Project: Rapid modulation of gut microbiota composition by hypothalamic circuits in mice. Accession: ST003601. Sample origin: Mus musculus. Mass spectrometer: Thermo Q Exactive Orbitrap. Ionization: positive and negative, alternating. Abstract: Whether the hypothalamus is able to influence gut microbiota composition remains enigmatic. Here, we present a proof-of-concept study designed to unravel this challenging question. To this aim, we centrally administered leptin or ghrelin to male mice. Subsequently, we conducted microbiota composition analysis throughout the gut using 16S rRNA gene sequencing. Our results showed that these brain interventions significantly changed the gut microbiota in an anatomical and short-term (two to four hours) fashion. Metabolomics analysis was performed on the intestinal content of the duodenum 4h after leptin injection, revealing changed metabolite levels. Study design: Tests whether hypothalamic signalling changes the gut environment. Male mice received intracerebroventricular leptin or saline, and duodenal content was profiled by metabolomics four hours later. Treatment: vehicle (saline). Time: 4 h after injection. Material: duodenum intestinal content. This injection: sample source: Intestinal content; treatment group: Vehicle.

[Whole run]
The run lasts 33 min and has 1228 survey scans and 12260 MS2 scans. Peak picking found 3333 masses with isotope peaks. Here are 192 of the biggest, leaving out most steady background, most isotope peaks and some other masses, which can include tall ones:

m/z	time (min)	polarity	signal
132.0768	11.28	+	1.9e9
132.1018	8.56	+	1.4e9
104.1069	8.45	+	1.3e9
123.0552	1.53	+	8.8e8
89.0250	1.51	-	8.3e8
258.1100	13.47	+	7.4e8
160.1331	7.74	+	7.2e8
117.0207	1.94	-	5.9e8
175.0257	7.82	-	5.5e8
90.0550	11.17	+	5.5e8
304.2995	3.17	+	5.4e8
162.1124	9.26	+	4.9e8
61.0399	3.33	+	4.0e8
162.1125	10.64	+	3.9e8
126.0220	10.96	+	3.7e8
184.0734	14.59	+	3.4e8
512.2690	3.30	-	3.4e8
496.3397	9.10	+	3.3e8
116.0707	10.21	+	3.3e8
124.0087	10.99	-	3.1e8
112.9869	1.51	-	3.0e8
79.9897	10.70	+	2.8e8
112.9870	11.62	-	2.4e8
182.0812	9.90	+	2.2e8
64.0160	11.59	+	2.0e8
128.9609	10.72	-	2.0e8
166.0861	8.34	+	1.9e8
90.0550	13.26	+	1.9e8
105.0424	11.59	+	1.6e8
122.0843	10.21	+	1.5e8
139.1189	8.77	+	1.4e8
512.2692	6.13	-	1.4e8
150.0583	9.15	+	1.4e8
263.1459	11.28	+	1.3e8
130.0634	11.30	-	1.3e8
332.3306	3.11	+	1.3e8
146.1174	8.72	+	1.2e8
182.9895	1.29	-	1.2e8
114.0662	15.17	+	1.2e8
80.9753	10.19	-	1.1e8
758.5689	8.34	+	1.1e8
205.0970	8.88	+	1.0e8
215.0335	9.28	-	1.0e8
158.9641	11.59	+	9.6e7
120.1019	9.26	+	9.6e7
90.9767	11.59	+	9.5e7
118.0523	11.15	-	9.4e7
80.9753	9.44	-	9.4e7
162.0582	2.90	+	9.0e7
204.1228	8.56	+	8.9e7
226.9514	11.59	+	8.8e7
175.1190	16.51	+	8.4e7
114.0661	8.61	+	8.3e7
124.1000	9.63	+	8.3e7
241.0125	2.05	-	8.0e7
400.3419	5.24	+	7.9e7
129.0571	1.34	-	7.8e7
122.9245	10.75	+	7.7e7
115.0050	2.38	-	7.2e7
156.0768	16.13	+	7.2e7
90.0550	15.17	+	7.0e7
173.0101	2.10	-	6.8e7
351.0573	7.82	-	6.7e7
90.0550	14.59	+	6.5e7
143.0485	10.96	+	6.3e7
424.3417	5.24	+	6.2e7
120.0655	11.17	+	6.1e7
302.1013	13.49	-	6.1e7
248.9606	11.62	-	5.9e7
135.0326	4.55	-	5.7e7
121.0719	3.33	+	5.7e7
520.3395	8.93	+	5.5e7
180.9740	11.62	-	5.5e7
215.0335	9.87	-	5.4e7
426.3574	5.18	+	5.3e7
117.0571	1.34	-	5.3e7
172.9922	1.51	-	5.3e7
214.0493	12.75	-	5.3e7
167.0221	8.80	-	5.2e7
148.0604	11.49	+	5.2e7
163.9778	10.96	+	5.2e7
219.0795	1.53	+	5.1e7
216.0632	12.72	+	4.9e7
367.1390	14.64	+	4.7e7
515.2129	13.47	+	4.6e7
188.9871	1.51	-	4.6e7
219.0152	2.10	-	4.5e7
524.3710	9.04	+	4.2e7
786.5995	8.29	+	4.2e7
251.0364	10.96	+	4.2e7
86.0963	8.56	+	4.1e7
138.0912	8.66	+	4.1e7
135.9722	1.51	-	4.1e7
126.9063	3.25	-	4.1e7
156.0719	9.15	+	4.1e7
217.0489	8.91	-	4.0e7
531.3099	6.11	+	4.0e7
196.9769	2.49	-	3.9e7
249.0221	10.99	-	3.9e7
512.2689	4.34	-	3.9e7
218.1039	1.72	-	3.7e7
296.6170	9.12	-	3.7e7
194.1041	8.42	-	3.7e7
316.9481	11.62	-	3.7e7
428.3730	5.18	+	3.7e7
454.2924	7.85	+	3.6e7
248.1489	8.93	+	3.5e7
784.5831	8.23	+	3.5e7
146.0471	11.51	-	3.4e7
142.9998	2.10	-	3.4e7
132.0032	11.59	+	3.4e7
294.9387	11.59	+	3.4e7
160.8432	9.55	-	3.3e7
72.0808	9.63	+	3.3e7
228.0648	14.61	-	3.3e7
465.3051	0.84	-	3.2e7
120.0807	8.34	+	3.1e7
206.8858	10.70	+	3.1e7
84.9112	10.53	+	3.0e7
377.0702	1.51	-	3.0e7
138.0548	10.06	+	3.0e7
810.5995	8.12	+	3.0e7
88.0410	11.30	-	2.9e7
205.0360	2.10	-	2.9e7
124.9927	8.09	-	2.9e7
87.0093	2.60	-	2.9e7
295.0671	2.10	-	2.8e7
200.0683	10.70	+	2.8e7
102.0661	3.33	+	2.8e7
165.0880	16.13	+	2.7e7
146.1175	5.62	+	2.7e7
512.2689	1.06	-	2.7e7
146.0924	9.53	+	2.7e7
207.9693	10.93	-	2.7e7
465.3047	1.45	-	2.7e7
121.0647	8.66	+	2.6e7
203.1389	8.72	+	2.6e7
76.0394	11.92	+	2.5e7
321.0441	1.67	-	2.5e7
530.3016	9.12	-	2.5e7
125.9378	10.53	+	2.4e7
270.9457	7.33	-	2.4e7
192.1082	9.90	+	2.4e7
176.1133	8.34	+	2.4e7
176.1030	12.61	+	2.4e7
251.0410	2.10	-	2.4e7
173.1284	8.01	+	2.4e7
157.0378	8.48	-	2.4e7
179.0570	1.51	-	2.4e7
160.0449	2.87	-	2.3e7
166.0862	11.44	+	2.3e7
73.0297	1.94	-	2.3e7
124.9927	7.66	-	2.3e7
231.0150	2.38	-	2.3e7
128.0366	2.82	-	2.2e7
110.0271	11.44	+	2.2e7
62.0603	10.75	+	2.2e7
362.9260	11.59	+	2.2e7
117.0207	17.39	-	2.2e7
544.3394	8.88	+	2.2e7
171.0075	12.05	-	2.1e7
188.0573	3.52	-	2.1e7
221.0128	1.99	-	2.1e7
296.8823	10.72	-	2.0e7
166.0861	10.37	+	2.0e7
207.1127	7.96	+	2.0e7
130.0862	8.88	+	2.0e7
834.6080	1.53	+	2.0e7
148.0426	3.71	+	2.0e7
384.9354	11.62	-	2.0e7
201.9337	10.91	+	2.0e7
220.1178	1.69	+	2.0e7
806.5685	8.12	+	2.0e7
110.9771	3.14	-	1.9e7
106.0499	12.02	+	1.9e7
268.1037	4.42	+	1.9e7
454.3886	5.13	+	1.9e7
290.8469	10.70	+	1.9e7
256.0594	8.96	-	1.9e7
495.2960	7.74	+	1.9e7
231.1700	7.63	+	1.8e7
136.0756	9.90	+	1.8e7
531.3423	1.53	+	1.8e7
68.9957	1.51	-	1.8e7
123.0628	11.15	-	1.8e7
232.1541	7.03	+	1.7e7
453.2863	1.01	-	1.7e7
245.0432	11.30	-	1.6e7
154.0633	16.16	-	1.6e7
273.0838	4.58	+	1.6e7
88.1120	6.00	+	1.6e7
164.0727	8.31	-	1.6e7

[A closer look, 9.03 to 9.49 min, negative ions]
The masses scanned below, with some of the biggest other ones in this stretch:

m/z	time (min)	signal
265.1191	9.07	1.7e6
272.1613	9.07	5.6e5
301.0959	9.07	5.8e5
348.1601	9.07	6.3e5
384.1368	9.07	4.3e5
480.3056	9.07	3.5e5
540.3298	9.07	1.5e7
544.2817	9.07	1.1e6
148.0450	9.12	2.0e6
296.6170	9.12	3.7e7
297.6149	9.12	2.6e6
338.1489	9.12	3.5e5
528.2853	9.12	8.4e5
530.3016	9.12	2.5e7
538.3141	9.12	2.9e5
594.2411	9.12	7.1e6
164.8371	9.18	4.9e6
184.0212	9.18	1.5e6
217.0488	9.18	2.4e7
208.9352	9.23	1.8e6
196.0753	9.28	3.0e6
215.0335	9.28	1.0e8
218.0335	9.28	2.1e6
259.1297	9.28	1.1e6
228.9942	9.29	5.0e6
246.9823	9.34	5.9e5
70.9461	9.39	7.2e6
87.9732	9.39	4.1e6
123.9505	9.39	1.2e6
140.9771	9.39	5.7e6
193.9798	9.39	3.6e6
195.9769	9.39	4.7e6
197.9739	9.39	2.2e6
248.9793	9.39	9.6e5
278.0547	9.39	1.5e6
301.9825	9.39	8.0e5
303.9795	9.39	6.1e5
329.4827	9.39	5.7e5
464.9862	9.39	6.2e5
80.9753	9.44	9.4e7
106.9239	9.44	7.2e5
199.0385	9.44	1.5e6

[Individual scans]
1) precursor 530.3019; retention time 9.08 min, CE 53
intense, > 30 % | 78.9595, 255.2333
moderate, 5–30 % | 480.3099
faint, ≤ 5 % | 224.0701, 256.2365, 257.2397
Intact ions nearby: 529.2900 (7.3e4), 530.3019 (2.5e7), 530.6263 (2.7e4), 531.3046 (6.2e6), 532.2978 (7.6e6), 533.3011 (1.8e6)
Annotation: Probably LPC 16:0, C24H50NO7P, as [M+Cl]-. (p = 0.81).
Assigned peaks: 255.2333 C16H31O2-

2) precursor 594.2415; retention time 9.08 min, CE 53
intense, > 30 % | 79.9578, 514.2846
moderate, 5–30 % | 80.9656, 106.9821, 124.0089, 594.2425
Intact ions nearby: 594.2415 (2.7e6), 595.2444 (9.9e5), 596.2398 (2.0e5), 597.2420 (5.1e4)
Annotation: C26H44NO10S2-; most likely C26H45NO10S2 as [M-H]-. No structure assigned. (p = 0.86). Class: Steroids and steroid derivatives.
Possible structures for C26H45NO10S2 [M-H]- (probability): CC(CCC(=O)NCCS(=O)(=O)O)C1CCC2C3C(OS(=O)(=O)O)CC4CC(O)CCC4(C)C3CC(O)C12C, p=0.13; CC(CCC(=O)NCCS(=O)(=O)O)C1CCC2C3C(OS(=O)(=O)O)C(O)C4CC(O)CCC4(C)C3CCC12C, p=0.11; 3-Sulfocholyltaurine, CC(CCC(=O)NCCS(=O)(=O)O)C1CCC2C3C(O)CC4CC(OS(=O)(=O)O)CCC4(C)C3CC(O)C12C, p=0.10; something else, p=0.66
Assigned peaks: 80.9656 HO3S-; 514.2846 C26H44NO7S-; 594.2425 C26H44NO10S2- precursor

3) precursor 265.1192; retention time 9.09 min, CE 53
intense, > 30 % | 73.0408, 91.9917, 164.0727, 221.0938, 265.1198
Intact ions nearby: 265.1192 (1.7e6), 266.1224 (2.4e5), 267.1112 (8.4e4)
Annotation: Likely H-Thr-Phe-OH, CC(O)C(N)C(=O)NC(Cc1ccccc1)C(=O)O or a close isomer (C13H18N2O4, [M-H]-). (p = 0.88). Class: Carboxylic acids and derivatives.
Assigned peaks: 73.0408 C2H5N2O-; 164.0727 C9H10NO2-; 221.0938 C11H13N2O3-; 265.1198 C13H17N2O4- precursor

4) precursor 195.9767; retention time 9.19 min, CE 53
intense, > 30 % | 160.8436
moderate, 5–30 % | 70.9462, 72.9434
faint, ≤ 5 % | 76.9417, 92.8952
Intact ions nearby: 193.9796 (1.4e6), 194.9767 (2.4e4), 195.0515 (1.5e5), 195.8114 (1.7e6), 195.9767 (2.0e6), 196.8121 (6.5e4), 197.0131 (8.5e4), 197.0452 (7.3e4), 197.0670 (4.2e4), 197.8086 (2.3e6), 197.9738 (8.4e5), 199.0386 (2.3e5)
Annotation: Reads as inorganic or metal-containing ion. This scan alone may not settle the call. (p = 0.76)

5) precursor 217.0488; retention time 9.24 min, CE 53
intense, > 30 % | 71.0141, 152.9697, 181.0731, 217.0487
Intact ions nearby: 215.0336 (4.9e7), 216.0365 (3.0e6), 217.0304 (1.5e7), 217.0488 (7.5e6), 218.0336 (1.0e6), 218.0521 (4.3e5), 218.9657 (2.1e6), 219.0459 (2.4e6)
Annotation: Tentatively Mannitol, OCC(O)C(O)C(O)C(O)CO or a related isomer (C6H14O6, [M+Cl]-). The spectrum may be mixed.

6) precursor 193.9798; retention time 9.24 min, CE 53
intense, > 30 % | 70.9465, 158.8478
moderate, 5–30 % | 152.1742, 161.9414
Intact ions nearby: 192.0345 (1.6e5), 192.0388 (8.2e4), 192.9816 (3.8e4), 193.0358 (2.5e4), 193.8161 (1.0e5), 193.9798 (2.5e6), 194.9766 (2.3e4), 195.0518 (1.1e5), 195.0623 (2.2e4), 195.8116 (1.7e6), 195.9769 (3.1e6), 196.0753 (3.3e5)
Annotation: Reads as inorganic or metal-containing ion. (p = 0.65)

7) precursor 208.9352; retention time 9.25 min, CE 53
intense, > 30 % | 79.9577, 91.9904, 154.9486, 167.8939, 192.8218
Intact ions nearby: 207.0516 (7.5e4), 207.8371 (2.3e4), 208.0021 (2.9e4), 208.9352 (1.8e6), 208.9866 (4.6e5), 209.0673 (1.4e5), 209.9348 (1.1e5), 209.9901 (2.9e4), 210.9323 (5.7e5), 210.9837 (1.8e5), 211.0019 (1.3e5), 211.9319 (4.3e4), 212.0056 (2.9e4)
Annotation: Reads as inorganic or metal-containing ion. (p = 0.65)

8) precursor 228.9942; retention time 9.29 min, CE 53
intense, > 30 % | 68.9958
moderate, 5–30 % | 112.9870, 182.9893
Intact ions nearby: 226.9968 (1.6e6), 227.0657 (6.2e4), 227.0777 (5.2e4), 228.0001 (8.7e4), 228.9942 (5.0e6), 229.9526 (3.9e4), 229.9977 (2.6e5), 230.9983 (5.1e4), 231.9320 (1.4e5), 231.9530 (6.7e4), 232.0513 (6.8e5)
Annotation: Best ion formula, uncertain: C4H3F6O4-. (p = 0.84).
Assigned peaks: 68.9958 CF3-; 182.9893 C3HF6O2-

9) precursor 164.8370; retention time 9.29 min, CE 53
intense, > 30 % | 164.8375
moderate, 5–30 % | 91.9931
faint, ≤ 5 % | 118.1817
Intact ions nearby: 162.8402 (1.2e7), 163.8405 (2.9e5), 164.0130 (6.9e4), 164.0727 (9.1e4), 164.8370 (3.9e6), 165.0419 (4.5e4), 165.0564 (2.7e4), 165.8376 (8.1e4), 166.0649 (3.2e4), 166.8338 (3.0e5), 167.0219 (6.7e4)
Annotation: Reads as inorganic or metal-containing ion. This scan alone may not settle the call. (p = 0.78)

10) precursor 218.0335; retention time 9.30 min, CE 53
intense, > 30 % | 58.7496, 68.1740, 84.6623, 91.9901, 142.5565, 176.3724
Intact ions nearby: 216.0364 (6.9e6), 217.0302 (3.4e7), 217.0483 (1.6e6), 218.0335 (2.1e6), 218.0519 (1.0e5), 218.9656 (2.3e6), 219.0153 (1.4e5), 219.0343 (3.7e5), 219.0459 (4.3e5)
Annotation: Best ion formula, uncertain: C6H9N3O4P-. Another ion of the same compound would help confirm this. Some main peaks are unassigned, so the spectrum may be mixed.

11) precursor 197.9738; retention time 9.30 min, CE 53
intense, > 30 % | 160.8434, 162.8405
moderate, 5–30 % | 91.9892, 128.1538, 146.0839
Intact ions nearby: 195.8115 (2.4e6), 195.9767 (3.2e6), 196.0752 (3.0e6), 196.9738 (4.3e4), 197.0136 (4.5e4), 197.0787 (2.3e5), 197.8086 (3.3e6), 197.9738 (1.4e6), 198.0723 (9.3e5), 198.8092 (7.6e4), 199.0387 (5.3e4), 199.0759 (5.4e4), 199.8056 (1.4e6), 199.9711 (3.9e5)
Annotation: Reads as inorganic or metal-containing ion. (p = 0.80) The spectrum may be mixed.

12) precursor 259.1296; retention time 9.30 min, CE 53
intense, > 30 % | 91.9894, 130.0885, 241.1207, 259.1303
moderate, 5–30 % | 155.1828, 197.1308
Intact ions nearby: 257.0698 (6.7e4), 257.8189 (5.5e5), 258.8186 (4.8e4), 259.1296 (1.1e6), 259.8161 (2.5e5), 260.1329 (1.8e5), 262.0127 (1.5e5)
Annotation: C11H19N2O5-; most likely C11H20N2O5 as [M-H]-. No structure assigned.

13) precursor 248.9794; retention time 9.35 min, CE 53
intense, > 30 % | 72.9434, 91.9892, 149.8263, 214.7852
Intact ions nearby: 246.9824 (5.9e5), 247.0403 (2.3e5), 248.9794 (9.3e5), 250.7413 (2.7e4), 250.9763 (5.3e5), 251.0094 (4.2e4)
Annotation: Reads as inorganic or metal-containing ion. (p = 0.65)

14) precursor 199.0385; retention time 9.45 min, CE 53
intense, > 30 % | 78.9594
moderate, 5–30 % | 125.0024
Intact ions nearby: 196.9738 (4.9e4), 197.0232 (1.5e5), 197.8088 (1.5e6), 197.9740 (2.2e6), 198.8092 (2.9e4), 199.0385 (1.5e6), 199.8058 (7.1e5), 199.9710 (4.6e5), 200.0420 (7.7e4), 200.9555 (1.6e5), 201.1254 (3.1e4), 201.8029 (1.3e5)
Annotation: Reads as inorganic or metal-containing ion. This scan alone may not settle the call. (p = 0.78)

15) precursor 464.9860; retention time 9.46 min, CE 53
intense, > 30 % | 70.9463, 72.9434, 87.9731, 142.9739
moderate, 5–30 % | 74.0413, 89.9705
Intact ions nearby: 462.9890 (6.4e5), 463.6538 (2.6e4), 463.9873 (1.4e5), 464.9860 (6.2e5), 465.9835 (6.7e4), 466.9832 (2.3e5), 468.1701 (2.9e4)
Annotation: Reads as inorganic or metal-containing ion. (p = 0.65)

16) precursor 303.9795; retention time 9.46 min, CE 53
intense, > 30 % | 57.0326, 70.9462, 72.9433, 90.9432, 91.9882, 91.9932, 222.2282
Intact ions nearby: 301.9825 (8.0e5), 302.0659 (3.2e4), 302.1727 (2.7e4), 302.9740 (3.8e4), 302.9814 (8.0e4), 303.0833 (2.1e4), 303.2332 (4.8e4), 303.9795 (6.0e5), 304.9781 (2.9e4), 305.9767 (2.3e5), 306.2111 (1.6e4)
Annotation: Reads as inorganic or metal-containing ion. This scan alone may not settle the call. (p = 0.78)

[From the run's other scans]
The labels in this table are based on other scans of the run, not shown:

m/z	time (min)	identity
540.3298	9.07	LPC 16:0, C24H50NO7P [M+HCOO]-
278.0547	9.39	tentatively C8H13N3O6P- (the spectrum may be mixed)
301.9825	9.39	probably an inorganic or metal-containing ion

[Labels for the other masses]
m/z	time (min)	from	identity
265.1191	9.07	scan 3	likely H-Thr-Phe-OH or an isomer, C13H18N2O4 [M-H]-
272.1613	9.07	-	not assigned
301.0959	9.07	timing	probably [M+Cl]- of the molecule that gives 265.1191 (likely H-Thr-Phe-OH or an isomer)
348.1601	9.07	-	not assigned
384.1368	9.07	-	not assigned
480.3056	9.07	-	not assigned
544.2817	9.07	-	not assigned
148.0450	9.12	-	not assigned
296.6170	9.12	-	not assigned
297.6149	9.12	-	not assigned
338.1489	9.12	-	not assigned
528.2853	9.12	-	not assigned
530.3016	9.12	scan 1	likely LPC 16:0, C24H50NO7P [M+Cl]-
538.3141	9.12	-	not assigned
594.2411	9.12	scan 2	probably C26H45NO10S2 [M-H]-
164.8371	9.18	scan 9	probably an inorganic or metal-containing ion
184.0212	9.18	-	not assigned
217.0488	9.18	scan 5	tentatively Mannitol or an isomer, C6H14O6 [M+Cl]- (the spectrum may be mixed)
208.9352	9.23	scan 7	probably an inorganic or metal-containing ion
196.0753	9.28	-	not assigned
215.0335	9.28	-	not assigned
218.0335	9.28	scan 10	tentatively C6H9N3O4P- (the spectrum may be mixed)
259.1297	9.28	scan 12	probably C11H20N2O5 [M-H]-
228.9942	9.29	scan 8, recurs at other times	tentatively C4H3F6O4- (perhaps background, or a peak's tail)
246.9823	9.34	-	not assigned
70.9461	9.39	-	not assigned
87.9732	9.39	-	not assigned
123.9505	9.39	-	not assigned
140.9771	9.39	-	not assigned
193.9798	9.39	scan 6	probably an inorganic or metal-containing ion
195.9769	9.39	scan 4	probably an inorganic or metal-containing ion
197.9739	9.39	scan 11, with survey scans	probably an isotope peak of 195.9769
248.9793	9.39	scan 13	probably an inorganic or metal-containing ion
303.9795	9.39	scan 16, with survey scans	probably an isotope peak of 301.9825
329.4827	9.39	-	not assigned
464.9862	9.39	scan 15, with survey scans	probably an isotope peak of 462.9891
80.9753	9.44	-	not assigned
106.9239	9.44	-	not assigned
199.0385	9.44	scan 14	probably an inorganic or metal-containing ion

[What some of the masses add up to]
- At 9.07 min, 2 masses probably come from one molecule, likely H-Thr-Phe-OH or an isomer (C13H18N2O4): 265.1191 [M-H]- and 301.0959 [M+Cl]-.